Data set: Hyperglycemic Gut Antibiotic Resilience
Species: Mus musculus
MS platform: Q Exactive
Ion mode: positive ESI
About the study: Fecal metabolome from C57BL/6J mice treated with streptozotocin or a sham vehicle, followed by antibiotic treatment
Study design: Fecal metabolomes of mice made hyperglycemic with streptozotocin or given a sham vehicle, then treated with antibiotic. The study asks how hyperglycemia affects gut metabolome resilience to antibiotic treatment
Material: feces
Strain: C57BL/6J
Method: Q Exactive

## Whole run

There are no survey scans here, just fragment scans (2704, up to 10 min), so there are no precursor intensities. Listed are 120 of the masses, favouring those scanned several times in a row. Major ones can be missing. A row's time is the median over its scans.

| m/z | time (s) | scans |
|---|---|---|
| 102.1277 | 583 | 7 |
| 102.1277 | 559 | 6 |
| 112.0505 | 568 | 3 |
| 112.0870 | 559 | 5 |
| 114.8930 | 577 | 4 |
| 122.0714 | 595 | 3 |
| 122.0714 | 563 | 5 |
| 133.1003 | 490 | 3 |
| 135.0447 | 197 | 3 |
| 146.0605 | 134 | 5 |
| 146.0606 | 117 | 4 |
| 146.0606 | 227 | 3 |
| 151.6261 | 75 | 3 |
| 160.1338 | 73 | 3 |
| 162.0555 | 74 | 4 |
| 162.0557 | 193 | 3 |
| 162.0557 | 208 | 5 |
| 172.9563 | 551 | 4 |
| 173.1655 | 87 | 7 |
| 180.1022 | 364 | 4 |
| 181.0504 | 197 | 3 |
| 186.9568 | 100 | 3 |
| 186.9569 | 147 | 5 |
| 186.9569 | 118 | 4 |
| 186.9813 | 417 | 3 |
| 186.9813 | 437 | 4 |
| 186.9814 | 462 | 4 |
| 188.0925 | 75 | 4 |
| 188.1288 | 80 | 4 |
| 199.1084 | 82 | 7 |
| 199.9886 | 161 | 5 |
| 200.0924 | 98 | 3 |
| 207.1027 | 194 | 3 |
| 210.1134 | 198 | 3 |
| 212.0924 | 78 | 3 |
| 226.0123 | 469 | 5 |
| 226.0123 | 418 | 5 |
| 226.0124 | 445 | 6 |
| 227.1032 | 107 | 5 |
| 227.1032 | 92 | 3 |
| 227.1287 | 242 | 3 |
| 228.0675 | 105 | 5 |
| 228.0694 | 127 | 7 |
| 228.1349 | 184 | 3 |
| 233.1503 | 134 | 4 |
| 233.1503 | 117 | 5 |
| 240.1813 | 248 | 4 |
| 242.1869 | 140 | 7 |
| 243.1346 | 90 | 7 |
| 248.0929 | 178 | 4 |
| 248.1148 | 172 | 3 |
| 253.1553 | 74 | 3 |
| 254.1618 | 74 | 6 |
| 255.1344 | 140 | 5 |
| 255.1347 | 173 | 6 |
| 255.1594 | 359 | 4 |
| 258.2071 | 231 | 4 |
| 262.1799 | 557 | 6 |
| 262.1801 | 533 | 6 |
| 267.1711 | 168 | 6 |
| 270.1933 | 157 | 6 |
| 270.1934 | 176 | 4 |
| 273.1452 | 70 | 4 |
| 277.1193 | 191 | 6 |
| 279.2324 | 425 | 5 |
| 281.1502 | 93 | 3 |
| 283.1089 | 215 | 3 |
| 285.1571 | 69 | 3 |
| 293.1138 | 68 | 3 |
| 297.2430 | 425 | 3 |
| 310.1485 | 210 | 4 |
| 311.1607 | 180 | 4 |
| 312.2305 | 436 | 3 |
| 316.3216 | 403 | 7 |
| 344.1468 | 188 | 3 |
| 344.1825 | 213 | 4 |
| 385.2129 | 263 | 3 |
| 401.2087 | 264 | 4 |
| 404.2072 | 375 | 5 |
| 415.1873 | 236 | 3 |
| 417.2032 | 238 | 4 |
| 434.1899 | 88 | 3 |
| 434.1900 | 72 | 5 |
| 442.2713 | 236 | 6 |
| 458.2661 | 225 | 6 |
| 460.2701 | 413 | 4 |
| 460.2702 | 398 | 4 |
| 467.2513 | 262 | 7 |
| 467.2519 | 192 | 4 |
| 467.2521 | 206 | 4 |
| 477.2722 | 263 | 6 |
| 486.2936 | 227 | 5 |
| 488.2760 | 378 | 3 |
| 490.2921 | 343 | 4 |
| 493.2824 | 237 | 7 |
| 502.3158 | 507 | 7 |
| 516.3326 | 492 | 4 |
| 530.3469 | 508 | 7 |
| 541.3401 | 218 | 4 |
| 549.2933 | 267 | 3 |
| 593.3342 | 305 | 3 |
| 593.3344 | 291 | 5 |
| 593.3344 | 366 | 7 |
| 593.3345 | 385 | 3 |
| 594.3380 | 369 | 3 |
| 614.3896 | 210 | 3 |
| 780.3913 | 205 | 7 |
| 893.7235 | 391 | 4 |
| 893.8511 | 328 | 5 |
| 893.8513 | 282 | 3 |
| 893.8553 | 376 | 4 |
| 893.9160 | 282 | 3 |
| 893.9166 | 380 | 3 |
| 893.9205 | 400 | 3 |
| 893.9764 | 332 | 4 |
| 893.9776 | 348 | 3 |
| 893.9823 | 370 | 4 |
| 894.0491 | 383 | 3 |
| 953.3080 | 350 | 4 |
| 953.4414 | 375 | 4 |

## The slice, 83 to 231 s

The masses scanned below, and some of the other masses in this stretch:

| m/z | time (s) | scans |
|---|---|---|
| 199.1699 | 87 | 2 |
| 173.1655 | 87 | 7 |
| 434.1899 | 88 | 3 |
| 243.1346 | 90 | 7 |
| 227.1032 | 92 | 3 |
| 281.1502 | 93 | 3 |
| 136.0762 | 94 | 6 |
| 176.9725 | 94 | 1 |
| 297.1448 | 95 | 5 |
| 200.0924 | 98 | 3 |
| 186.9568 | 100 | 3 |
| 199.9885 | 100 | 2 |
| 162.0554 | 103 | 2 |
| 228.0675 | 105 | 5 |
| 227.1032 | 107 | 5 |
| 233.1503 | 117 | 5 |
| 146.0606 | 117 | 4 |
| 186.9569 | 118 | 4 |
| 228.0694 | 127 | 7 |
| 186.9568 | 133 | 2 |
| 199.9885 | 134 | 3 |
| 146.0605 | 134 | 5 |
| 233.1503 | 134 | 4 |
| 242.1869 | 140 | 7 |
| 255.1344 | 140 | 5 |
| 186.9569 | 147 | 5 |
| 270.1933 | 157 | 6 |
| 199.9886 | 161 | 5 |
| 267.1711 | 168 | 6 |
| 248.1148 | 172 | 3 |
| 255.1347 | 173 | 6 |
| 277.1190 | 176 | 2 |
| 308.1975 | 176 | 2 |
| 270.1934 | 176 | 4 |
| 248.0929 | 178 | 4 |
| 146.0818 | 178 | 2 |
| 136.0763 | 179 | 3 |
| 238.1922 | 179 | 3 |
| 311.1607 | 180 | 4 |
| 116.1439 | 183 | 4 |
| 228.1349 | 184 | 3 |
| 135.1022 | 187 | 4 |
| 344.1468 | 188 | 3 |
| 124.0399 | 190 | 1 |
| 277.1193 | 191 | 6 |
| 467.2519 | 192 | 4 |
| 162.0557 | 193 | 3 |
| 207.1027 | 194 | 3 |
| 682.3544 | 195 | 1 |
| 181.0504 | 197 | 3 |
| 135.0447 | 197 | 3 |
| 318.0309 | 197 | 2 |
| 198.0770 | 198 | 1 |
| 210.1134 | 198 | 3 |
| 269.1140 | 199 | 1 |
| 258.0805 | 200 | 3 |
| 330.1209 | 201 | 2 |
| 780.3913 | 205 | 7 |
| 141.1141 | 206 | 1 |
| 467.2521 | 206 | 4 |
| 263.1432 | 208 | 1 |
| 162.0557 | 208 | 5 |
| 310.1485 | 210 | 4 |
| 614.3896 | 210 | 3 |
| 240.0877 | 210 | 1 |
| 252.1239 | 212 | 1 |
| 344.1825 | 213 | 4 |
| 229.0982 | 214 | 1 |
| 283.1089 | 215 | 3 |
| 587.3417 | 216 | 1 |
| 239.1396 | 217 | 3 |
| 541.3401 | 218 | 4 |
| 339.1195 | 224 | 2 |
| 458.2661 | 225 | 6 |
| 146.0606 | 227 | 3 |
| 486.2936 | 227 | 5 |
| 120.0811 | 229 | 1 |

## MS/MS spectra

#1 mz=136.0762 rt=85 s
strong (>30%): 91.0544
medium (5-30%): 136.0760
Ion formula C8H10NO+; adduct and structure open. Likely class: Benzene and substituted derivatives.
Fragment ions:
m/z 91.0544 C7H7+ (loss of CH3NO)
m/z 136.0760 C8H10NO+ precursor

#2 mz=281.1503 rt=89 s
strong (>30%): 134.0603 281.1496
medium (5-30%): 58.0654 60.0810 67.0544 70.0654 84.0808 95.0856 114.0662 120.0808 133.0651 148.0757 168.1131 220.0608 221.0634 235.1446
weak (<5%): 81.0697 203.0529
[M]+ of C14H21N2O4; best candidate, uncertain: C[N+](C)(C)CC(=O)NC(Cc1ccc(O)cc1)C(=O)O.
Possible structures for C14H21N2O4 [M]+ (probability):
65% C[N+](C)(C)CC(=O)NC(Cc1ccc(O)cc1)C(=O)O
35% other
Fragment ions:
m/z 58.0654 C3H8N+
m/z 60.0810 C3H10N+
m/z 67.0544 C5H7+
m/z 70.0654 C4H8N+
m/z 81.0697 C6H9+
m/z 84.0808 C5H10N+ (loss of C9H11NO4)
m/z 95.0856 C7H11+ (loss of C7H10N2O4)
m/z 120.0808 C8H10N+ (loss of C6H11NO4)
m/z 133.0651 C9H9O+ (loss of C5H12N2O3)
m/z 134.0603 C8H8NO+ (loss of C6H13NO3)
m/z 148.0757 C9H10NO+ (loss of C5H11NO3)
m/z 235.1446 C13H19N2O2+ (loss of CH2O2)
m/z 281.1496 C14H21N2O4+ precursor

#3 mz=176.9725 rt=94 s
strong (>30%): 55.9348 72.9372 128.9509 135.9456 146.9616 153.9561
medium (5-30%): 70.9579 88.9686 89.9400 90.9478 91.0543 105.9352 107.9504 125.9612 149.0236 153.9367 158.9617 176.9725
Reads as inorganic or metal-containing ion.

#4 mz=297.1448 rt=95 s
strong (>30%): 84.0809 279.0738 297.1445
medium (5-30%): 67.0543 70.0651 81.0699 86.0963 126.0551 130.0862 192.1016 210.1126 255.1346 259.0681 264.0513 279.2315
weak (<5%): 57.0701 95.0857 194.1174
Likely formula C14H20N2O5 ([M+H]+, ion C14H21N2O5+). Likely class: Carboxylic acids and derivatives.
Possible structures for C14H20N2O5 [M+H]+ (probability):
10% CC(=O)NC(CCCCn1ccc(=O)c(O)c1C)C(=O)O (in silico)
7% CC(=O)NC(CCCCn1cc(O)c(=O)cc1C)C(=O)O (in silico)
83% other
Fragment ions:
m/z 57.0701 C4H9+
m/z 67.0543 C5H7+
m/z 70.0651 C4H8N+
m/z 81.0699 C6H9+
m/z 84.0809 C5H10N+
m/z 86.0963 C5H12N+
m/z 95.0857 C7H11+
m/z 126.0551 C6H8NO2+ (loss of C8H13NO3)
m/z 130.0862 C6H12NO2+ (loss of C8H9NO3)
m/z 192.1016 C11H14NO2+ (loss of C3H7NO3)
m/z 194.1174 C11H16NO2+ (loss of C3H5NO3)
m/z 210.1126 C11H16NO3+ (loss of C3H5NO2)
m/z 255.1346 C12H19N2O4+ (loss of C2H2O)
m/z 297.1445 C14H21N2O5+ precursor

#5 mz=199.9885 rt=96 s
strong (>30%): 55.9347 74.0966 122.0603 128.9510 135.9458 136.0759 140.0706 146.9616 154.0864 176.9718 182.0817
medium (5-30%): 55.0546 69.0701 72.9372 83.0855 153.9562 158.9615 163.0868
Reads as inorganic or metal-containing ion. A better scan would help confirm this.

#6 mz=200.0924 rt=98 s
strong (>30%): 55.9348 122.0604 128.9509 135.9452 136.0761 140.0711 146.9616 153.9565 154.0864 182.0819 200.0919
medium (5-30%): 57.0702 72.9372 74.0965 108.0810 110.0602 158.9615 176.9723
Ion formula C9H14NO4+; adduct and structure open. A better scan would help confirm this.

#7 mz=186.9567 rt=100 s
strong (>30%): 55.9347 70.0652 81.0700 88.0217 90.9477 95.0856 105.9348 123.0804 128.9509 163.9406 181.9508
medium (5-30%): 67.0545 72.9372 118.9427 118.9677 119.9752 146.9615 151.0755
Reads as inorganic or metal-containing ion.

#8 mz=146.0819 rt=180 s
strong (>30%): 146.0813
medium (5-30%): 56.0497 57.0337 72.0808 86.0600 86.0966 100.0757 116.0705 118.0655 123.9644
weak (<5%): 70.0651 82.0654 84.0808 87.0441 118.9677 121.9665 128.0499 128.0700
Ion formula C6H12NO3+; adduct and structure open.
Fragment ions:
m/z 56.0497 C3H6N+ (loss of C3H6O3)
m/z 57.0337 C3H5O+ (loss of C3H7NO2)
m/z 70.0651 C4H8N+ (loss of C2H4O3)
m/z 72.0808 C4H10N+ (loss of C2H2O3)
m/z 82.0654 C5H8N+ (loss of CH2O2 + H2O)
m/z 84.0808 C5H10N+ (loss of CH2O3)
m/z 86.0600 C4H8NO+ (loss of C2H4O2)
m/z 87.0441 C4H7O2+ (loss of C2H5NO)
m/z 100.0757 C5H10NO+ (loss of CH2O2)
m/z 116.0705 C5H10NO2+ (loss of CH2O)
m/z 128.0700 C6H10NO2+ (loss of H2O)
m/z 146.0813 C6H12NO3+ precursor

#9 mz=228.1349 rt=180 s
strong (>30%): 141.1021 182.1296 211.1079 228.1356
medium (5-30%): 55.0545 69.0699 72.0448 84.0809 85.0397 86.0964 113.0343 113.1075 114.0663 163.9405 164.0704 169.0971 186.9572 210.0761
Tentative composition C10H18N3O3+. Likely class: Carboxylic acids and derivatives.
Fragment ions:
m/z 55.0545 C4H7+ (loss of C6H11N3O3)
m/z 69.0699 C5H9+ (loss of C5H9N3O3)
m/z 72.0448 C3H6NO+ (loss of C7H12N2O2)
m/z 84.0809 C5H10N+ (loss of C5H8N2O3)
m/z 85.0397 C3H5N2O+ (loss of C7H13NO2)
m/z 86.0964 C5H12N+ (loss of C5H6N2O3)
m/z 113.0343 C4H5N2O2+ (loss of C6H13NO)
m/z 113.1075 C6H13N2+ (loss of C4H5NO3)
m/z 114.0663 C4H8N3O+ (loss of C6H10O2)
m/z 141.1021 C7H13N2O+ (loss of C3H5NO2)
m/z 164.0704 C9H10NO2+
m/z 169.0971 C8H13N2O2+ (loss of C2H5NO)
m/z 182.1296 C9H16N3O+ (loss of CH2O2)
m/z 211.1079 C10H15N2O3+ (loss of NH3)
m/z 228.1356 C10H18N3O3+ precursor

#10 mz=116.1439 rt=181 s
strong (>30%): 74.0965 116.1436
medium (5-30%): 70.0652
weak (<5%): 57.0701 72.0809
Likely formula C7H17N ([M+H]+, ion C7H18N+). Likely class: Organonitrogen compounds.
Possible structures for C7H17N [M+H]+ (probability):
9% N,N-diethylpropan-2-amine, CCN(CC)C(C)C
8% N-methyl-N-propan-2-ylpropan-2-amine, CC(C)N(C)C(C)C
6% CCCN(CC)CC
4% methanidyl(dipropyl)azanium, [CH2-][NH+](CCC)CCC
73% other
Fragment ions:
m/z 74.0965 C4H12N+ (loss of C3H6)
m/z 116.1436 C7H18N+ precursor

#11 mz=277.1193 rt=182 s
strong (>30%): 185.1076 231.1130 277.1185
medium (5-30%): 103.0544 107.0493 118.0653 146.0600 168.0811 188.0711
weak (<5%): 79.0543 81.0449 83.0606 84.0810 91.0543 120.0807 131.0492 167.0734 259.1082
Likely formula C14H16N2O4 ([M+H]+, ion C14H17N2O4+). Likely class: Carboxylic acids and derivatives.
Possible structures for C14H16N2O4 [M+H]+ (probability):
9% N#CCCC(NC(Cc1ccccc1)C(=O)O)C(=O)O (in silico)
4% 2-(1-carboxyethylamino)-3-(1H-indol-3-yl)propanoic acid, CC(NC(Cc1c[nH]c2ccccc12)C(=O)O)C(=O)O
87% other
Fragment ions:
m/z 79.0543 C6H7+ (loss of C8H10N2O4)
m/z 81.0449 C4H5N2+ (loss of C10H12O4)
m/z 83.0606 C4H7N2+ (loss of C10H10O4)
m/z 84.0810 C5H10N+ (loss of C9H7NO4)
m/z 91.0543 C7H7+ (loss of C7H10N2O4)
m/z 103.0544 C8H7+ (loss of C6H10N2O4)
m/z 107.0493 C7H7O+ (loss of C7H10N2O3)
m/z 118.0653 C8H8N+ (loss of C6H9NO4)
m/z 120.0807 C8H10N+ (loss of C6H7NO4)
m/z 131.0492 C9H7O+ (loss of C5H10N2O3)
m/z 146.0600 C9H8NO+ (loss of C5H9NO3)
m/z 168.0811 C12H10N+ (loss of C2H7NO4)
m/z 185.1076 C12H13N2+ (loss of C2H4O4)
m/z 188.0711 C11H10NO2+ (loss of C3H7NO2)
m/z 231.1130 C13H15N2O2+ (loss of CH2O2)
m/z 277.1185 C14H17N2O4+ precursor

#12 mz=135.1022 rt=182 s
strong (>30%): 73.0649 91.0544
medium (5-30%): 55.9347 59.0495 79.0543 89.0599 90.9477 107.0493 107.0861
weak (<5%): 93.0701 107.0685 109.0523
Ion formula C6H15O3+; adduct and structure open. Likely class: Organooxygen compounds. May be an in-source fragment.
Fragment ions:
m/z 59.0495 C3H7O+ (loss of C3H8O2)
m/z 73.0649 C4H9O+ (loss of C2H6O2)
m/z 89.0599 C4H9O2+ (loss of C2H6O)

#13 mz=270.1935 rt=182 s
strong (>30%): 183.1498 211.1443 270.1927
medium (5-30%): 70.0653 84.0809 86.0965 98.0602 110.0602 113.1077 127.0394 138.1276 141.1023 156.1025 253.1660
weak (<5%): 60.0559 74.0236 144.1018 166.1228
Likely formula C12H23N5O2 ([M+H]+, ion C12H24N5O2+). Likely class: Carboxylic acids and derivatives.
Possible structures for C12H23N5O2 [M+H]+ (probability):
44% cyclo(L-Leu-Arg), CC(C)CC1NC(=O)C(CCCNC(=N)N)NC1=O
7% CCC(C)C1NC(=O)C(CCCNC(=N)N)NC1=O (in silico)
49% other
Fragment ions:
m/z 70.0653 C4H8N+
m/z 74.0236 C2H4NO2+ (loss of C10H20N4)
m/z 84.0809 C5H10N+ (loss of C7H14N4O2)
m/z 86.0965 C5H12N+ (loss of C7H12N4O2)
m/z 98.0602 C5H8NO+ (loss of C7H16N4O)
m/z 110.0602 C6H8NO+ (loss of C6H16N4O)
m/z 113.1077 C6H13N2+ (loss of C6H11N3O2)
m/z 138.1276 C9H16N+ (loss of C3H8N4O2)
m/z 141.1023 C7H13N2O+ (loss of C5H11N3O)
m/z 144.1018 C7H14NO2+ (loss of C5H10N4)
m/z 156.1025 C8H14NO2+ (loss of C4H10N4)
m/z 166.1228 C10H16NO+ (loss of C2H8N4O)
m/z 183.1498 C10H19N2O+ (loss of C2H5N3O)
m/z 211.1443 C11H19N2O2+ (loss of CH5N3)
m/z 253.1660 C12H21N4O2+ (loss of NH3)
m/z 270.1927 C12H24N5O2+ precursor

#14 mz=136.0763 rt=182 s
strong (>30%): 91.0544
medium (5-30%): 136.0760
Ion formula C8H10NO+; adduct and structure open. Likely class: Benzene and substituted derivatives.
Fragment ions:
m/z 91.0544 C7H7+ (loss of CH3NO)
m/z 136.0760 C8H10NO+ precursor

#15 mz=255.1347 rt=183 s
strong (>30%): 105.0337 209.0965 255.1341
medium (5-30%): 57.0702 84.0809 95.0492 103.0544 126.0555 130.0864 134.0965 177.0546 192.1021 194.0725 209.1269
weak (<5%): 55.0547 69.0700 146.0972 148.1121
Likely formula C12H18N2O4 ([M+H]+, ion C12H19N2O4+). Likely class: Carboxylic acids and derivatives.
Fragment ions:
m/z 55.0547 C4H7+
m/z 57.0702 C4H9+ (loss of C8H10N2O4)
m/z 69.0700 C5H9+ (loss of C7H10N2O4)
m/z 84.0809 C5H10N+ (loss of C7H9NO4)
m/z 95.0492 C6H7O+ (loss of C6H12N2O3)
m/z 103.0544 C8H7+ (loss of C4H12N2O4)
m/z 105.0337 C7H5O+ (loss of C5H14N2O3)
m/z 126.0555 C6H8NO2+ (loss of C6H11NO2)
m/z 130.0864 C6H12NO2+ (loss of C6H7NO2)
m/z 134.0965 C9H12N+ (loss of C3H7NO4)
m/z 146.0972 C10H12N+ (loss of C2H7NO4)
m/z 148.1121 C10H14N+ (loss of C2H5NO4)
m/z 177.0546 C10H9O3+
m/z 192.1021 C11H14NO2+ (loss of CH5NO2)
m/z 255.1341 C12H19N2O4+ precursor

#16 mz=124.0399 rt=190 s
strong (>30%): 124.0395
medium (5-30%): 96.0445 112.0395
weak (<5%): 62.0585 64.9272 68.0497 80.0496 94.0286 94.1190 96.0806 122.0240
Likely formula C6H5NO2 ([M+H]+, ion C6H6NO2+).
Fragment ions:
m/z 68.0497 C4H6N+ (loss of C2O2)
m/z 80.0496 C5H6N+ (loss of CO2)
m/z 94.0286 C5H4NO+ (loss of CH2O)
m/z 96.0445 C5H6NO+ (loss of CO)
m/z 124.0395 C6H6NO2+ precursor

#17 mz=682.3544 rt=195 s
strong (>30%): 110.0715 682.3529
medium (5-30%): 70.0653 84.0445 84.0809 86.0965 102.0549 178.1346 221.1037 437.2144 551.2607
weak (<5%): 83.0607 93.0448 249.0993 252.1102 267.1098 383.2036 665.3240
Likely formula C29H47N9O10 ([M+H]+, ion C29H48N9O10+). Likely class: Polypeptides.
Fragment ions:
m/z 70.0653 C4H8N+
m/z 83.0607 C4H7N2+
m/z 84.0445 C4H6NO+
m/z 84.0809 C5H10N+
m/z 86.0965 C5H12N+
m/z 102.0549 C4H8NO2+
m/z 110.0715 C5H8N3+
m/z 178.1346 C10H16N3+
m/z 221.1037 C10H13N4O2+
m/z 252.1102 C10H14N5O3+
m/z 682.3529 C29H48N9O10+ precursor

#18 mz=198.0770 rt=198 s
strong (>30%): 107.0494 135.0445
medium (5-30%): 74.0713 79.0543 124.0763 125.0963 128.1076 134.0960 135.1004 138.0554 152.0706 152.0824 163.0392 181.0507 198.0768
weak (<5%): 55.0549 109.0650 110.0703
Ion formula C9H12NO4+; adduct and structure open.
Fragment ions:
m/z 55.0549 C4H7+ (loss of C5H5NO4)
m/z 79.0543 C6H7+ (loss of C3H5NO4)
m/z 107.0494 C7H7O+ (loss of C2H5NO3)
m/z 109.0650 C7H9O+ (loss of C2H3NO3)
m/z 124.0763 C7H10NO+ (loss of C2H2O3)
m/z 135.0445 C8H7O2+ (loss of CH5NO2)
m/z 138.0554 C7H8NO2+ (loss of C2H4O2)
m/z 152.0706 C8H10NO2+ (loss of CH2O2)
m/z 163.0392 C9H7O3+ (loss of H2O + NH3)
m/z 181.0507 C9H9O4+ (loss of NH3)
m/z 198.0768 C9H12NO4+ precursor

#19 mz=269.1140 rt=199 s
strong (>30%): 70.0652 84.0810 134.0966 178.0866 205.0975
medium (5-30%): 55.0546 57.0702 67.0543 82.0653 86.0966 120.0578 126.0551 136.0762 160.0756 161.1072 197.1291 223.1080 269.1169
Tentative composition C12H17N2O5+.
Fragment ions:
m/z 55.0546 C4H7+
m/z 57.0702 C4H9+
m/z 67.0543 C5H7+
m/z 70.0652 C4H8N+ (loss of C8H9NO5)
m/z 82.0653 C5H8N+ (loss of C7H9NO5)
m/z 84.0810 C5H10N+ (loss of C7H7NO5)
m/z 86.0966 C5H12N+ (loss of C7H5NO5)
m/z 120.0578 C8H8O+•
m/z 126.0551 C6H8NO2+ (loss of C6H9NO3)
m/z 134.0966 C9H12N+ (loss of C3H5NO5)
m/z 136.0762 C8H10NO+ (loss of C4H7NO4)
m/z 160.0756 C10H10NO+ (loss of C2H7NO4)
m/z 161.1072 C10H13N2+ (loss of C2H4O5)
m/z 178.0866 C10H12NO2+ (loss of C2H5NO3)
m/z 197.1291 C10H17N2O2+ (loss of C2O3)
m/z 205.0975 C11H13N2O2+ (loss of CH2O2 + H2O)
m/z 223.1080 C11H15N2O3+ (loss of CH2O2)

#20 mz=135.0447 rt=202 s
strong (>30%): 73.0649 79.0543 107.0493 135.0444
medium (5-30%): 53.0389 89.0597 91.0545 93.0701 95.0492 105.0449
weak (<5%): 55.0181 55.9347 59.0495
Ion formula C8H7O2+; adduct and structure open.
Fragment ions:
m/z 53.0389 C4H5+ (loss of C4H2O2)
m/z 55.0181 C3H3O+ (loss of C5H4O)
m/z 79.0543 C6H7+ (loss of C2O2)
m/z 91.0545 C7H7+ (loss of CO2)
m/z 107.0493 C7H7O+ (loss of CO)
m/z 135.0444 C8H7O2+ precursor

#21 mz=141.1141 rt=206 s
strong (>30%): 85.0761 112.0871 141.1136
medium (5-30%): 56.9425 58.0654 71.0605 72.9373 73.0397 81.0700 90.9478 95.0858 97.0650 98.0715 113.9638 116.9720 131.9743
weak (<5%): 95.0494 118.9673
[M+H]+ of C6H12N4; best candidate, uncertain: Methenamine, C1N2CN3CN1CN(C2)C3. A better scan would help confirm this.
Possible structures for C6H12N4 [M+H]+ (probability):
60% Methenamine, C1N2CN3CN1CN(C2)C3
7% 1,3,5,7-tetrazatricyclo[5.1.1.13,5]decane, C1N2CN1CN1CN(C1)C2
33% other
Fragment ions:
m/z 58.0654 C3H8N+ (loss of C3H5N3)
m/z 71.0605 C3H7N2+ (loss of C3H6N2)
m/z 85.0761 C4H9N2+ (loss of C2H4N2)
m/z 98.0715 C4H8N3+ (loss of C2H5N)
m/z 112.0871 C5H10N3+ (loss of CH3N)
m/z 141.1136 C6H13N4+ precursor

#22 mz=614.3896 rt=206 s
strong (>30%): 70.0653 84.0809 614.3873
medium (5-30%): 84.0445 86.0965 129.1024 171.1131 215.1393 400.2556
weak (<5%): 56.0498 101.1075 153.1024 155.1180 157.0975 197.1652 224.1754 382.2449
Likely formula C28H51N7O8 ([M+H]+, ion C28H52N7O8+). Likely class: Polypeptides.
Fragment ions:
m/z 70.0653 C4H8N+
m/z 84.0445 C4H6NO+
m/z 84.0809 C5H10N+
m/z 86.0965 C5H12N+
m/z 101.1075 C5H13N2+
m/z 129.1024 C6H13N2O+
m/z 153.1024 C8H13N2O+
m/z 171.1131 C8H15N2O2+
m/z 197.1652 C11H21N2O+
m/z 215.1393 C10H19N2O3+
m/z 400.2556 C18H34N5O5+
m/z 614.3873 C28H52N7O8+ precursor

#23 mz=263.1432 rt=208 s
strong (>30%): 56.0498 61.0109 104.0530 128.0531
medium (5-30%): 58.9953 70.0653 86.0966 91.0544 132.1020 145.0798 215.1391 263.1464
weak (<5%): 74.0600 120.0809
Likely formula C11H22N2O3S ([M+H]+, ion C11H23N2O3S+). Likely class: Carboxylic acids and derivatives.
Fragment ions:
m/z 56.0498 C3H6N+
m/z 58.9953 C2H3S+
m/z 61.0109 C2H5S+
m/z 70.0653 C4H8N+ (loss of C7H15NO3S)
m/z 74.0600 C3H8NO+ (loss of C8H15NO2S)
m/z 86.0966 C5H12N+ (loss of C6H11NO3S)
m/z 91.0544 C7H7+
m/z 104.0530 C4H10NS+ (loss of C7H13NO3)
m/z 128.0531 C6H10NS+ (loss of C5H13NO3)
m/z 132.1020 C6H14NO2+ (loss of C5H9NOS)
m/z 145.0798 C6H13N2S+ (loss of C5H10O3)
m/z 215.1391 C10H19N2O3+ (loss of CH4S)

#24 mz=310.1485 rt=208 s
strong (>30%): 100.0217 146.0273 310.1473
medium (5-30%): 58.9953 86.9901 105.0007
Formula C16H23NO3S ([M+H]+), rings plus double bonds: 6. No structure assigned.
Fragment ions:
m/z 58.9953 C2H3S+
m/z 86.9901 C3H3OS+
m/z 100.0217 C4H6NS+
m/z 105.0007 C3H5O2S+
m/z 146.0273 C5H8NO2S+ (loss of C11H16O)
m/z 310.1473 C16H24NO3S+ precursor

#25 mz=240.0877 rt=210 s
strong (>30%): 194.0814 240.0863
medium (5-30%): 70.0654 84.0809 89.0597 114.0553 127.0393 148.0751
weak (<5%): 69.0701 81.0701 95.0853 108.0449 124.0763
Likely formula C11H13NO5 ([M+H]+, ion C11H14NO5+). Likely class: Carboxylic acids and derivatives.
Possible structures for C11H13NO5 [M+H]+ (probability):
45% O=C(O)C1CCCN1Cc1cc(=O)c(O)co1
4% O=C1CCOC(=O)C1=CN1CCCC1C(=O)O (in silico)
51% other
Fragment ions:
m/z 69.0701 C5H9+ (loss of C6H5NO5)
m/z 70.0654 C4H8N+ (loss of C7H6O5)
m/z 81.0701 C6H9+ (loss of C5H5NO5)
m/z 84.0809 C5H10N+ (loss of C6H4O5)
m/z 89.0597 C4H9O2+ (loss of C7H5NO3)
m/z 95.0853 C7H11+ (loss of C4H3NO5)
m/z 108.0449 C6H6NO+ (loss of C5H8O4)
m/z 114.0553 C5H8NO2+ (loss of C6H6O3)
m/z 124.0763 C7H10NO+ (loss of C4H4O4)
m/z 127.0393 C6H7O3+ (loss of C5H7NO2)
m/z 148.0751 C9H10NO+ (loss of C2H4O4)
m/z 194.0814 C10H12NO3+ (loss of CH2O2)
m/z 240.0863 C11H14NO5+ precursor

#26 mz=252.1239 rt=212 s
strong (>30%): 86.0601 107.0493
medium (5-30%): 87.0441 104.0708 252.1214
Likely formula C13H17NO4 ([M+H]+, ion C13H18NO4+). Likely class: Carboxylic acids and derivatives.
Possible structures for C13H17NO4 [M+H]+ (probability):
21% O=C(O)CCCNC(=O)CCc1ccc(O)cc1 (in silico)
79% other
Fragment ions:
m/z 86.0601 C4H8NO+ (loss of C9H10O3)
m/z 87.0441 C4H7O2+ (loss of C9H11NO2)
m/z 104.0708 C4H10NO2+ (loss of C9H8O2)
m/z 107.0493 C7H7O+ (loss of C6H11NO3)
m/z 252.1214 C13H18NO4+ precursor

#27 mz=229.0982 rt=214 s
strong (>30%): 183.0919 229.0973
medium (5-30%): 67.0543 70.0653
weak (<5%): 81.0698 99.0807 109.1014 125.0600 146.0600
Tentative composition C13H13N2O2+.
Possible structures for C13H12N2O2 [M+H]+ (probability):
32% CC1=NC(C(=O)O)Cc2c1[nH]c1ccccc21
68% other
Fragment ions:
m/z 67.0543 C5H7+ (loss of C8H6N2O2)
m/z 70.0653 C4H8N+ (loss of C9H5NO2)
m/z 81.0698 C6H9+ (loss of C7H4N2O2)
m/z 146.0600 C9H8NO+ (loss of C4H5NO)
m/z 183.0919 C12H11N2+ (loss of CH2O2)
m/z 229.0973 C13H13N2O2+ precursor

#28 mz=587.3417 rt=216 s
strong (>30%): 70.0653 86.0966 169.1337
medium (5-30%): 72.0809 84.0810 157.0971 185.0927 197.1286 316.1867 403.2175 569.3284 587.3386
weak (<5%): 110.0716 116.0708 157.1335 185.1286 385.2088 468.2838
Likely formula C26H46N6O9 ([M+H]+, ion C26H47N6O9+). Likely class: Polypeptides. A better scan would help confirm this.
Fragment ions:
m/z 70.0653 C4H8N+
m/z 72.0809 C4H10N+
m/z 84.0810 C5H10N+
m/z 86.0966 C5H12N+
m/z 110.0716 C5H8N3+
m/z 116.0708 C5H10NO2+
m/z 157.0971 C7H13N2O2+
m/z 157.1335 C8H17N2O+
m/z 169.1337 C9H17N2O+
m/z 185.0927 C8H13N2O3+
m/z 185.1286 C9H17N2O2+
m/z 197.1286 C10H17N2O2+
m/z 316.1867 C14H26N3O5+
m/z 385.2088 C17H29N4O6+
m/z 403.2175 C17H31N4O7+ (loss of C9H16N2O2)
m/z 569.3284 C26H45N6O8+ (loss of H2O)
m/z 587.3386 C26H47N6O9+ precursor

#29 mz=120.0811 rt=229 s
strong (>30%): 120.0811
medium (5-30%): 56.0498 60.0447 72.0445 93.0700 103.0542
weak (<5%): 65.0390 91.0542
Ion formula C8H10N+; adduct and structure open. A better scan would help confirm this.
Fragment ions:
m/z 56.0498 C3H6N+ (loss of C5H4)
m/z 65.0390 C5H5+ (loss of C3H5N)
m/z 91.0542 C7H7+ (loss of CH3N)
m/z 93.0700 C7H9+ (loss of HCN)
m/z 103.0542 C8H7+ (loss of NH3)
m/z 120.0811 C8H10N+ precursor

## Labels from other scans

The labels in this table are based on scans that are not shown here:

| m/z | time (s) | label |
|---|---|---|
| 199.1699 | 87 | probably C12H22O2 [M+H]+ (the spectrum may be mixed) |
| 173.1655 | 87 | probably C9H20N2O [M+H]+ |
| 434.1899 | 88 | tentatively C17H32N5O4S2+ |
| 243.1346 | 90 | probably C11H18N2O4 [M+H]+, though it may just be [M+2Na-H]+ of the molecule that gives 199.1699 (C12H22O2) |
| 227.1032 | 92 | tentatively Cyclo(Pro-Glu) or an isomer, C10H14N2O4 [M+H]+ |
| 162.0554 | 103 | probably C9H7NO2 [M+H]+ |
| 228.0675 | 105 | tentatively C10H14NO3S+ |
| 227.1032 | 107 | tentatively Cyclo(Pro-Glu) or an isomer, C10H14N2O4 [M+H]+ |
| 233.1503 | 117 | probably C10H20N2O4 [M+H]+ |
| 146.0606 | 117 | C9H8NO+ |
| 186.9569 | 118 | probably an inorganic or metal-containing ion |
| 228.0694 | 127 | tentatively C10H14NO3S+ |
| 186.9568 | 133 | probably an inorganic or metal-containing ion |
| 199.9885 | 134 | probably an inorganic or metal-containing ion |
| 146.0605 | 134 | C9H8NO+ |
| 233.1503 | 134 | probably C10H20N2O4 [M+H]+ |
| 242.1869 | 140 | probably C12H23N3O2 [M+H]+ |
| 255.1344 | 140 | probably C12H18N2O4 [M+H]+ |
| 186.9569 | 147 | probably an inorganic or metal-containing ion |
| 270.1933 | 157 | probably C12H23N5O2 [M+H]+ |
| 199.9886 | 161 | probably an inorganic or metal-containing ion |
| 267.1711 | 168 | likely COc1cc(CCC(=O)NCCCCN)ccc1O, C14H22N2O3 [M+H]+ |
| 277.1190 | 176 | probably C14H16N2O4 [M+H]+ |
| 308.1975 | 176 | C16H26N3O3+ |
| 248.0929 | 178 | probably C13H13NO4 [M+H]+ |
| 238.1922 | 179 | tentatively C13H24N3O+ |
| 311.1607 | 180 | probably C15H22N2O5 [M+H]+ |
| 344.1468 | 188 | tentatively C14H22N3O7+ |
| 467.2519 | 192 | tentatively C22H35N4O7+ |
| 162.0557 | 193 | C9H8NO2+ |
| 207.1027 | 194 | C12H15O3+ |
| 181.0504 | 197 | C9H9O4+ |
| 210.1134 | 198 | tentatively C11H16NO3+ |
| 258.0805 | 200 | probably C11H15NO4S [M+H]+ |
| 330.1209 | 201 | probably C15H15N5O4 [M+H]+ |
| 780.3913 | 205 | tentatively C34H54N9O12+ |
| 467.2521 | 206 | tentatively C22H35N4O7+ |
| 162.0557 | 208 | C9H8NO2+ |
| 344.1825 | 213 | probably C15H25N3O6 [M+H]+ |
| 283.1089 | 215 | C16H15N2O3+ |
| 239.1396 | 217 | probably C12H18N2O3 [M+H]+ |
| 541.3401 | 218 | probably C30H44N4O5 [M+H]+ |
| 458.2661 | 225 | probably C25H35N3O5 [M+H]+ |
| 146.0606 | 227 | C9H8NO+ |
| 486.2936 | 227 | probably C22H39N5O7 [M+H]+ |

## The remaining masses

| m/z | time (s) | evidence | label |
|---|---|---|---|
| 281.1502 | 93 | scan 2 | tentatively C[N+](C)(C)CC(=O)NC(Cc1ccc(O)cc1)C(=O)O, C14H21N2O4 [M]+ |
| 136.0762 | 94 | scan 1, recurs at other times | C8H10NO+ (perhaps background, or a peak's tail) |
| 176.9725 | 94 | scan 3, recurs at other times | probably an inorganic or metal-containing ion (perhaps background, or a peak's tail) |
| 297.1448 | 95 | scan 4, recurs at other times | probably C14H20N2O5 [M+H]+ (perhaps background, or a peak's tail) |
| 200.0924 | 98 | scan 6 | probably C9H14NO4+ |
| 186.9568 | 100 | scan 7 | probably an inorganic or metal-containing ion |
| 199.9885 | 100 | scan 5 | probably an inorganic or metal-containing ion |
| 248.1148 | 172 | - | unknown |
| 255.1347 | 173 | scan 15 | probably C12H18N2O4 [M+H]+ |
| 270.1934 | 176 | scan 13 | probably C12H23N5O2 [M+H]+ |
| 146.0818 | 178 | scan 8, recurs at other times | C6H12NO3+ (perhaps background, or a peak's tail) |
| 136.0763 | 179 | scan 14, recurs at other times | C8H10NO+ (perhaps background, or a peak's tail) |
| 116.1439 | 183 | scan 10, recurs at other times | probably C7H17N [M+H]+ (perhaps background, or a peak's tail) |
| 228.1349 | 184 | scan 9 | tentatively C10H18N3O3+ |
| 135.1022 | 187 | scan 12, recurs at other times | C6H15O3+ (perhaps background, or a peak's tail) |
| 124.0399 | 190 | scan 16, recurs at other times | probably C6H5NO2 [M+H]+ (perhaps background, or a peak's tail) |
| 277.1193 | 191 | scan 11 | probably C14H16N2O4 [M+H]+ |
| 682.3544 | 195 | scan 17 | probably C29H47N9O10 [M+H]+ |
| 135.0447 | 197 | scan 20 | C8H7O2+ |
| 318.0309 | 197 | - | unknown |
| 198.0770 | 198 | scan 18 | C9H12NO4+ |
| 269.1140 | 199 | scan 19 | tentatively C12H17N2O5+ |
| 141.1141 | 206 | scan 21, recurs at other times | tentatively Methenamine, C6H12N4 [M+H]+, usually a lab contaminant (perhaps background, or a peak's tail) |
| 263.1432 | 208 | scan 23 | probably C11H22N2O3S [M+H]+ |
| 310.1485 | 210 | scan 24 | probably C16H23NO3S [M+H]+ |
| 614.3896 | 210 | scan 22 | probably C28H51N7O8 [M+H]+ |
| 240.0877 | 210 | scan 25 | probably C11H13NO5 [M+H]+ |
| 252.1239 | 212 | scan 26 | probably C13H17NO4 [M+H]+ |
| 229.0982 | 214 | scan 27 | tentatively C13H13N2O2+ |
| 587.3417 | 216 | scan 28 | probably C26H46N6O9 [M+H]+ |
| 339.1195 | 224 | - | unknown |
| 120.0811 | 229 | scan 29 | probably C8H10N+ |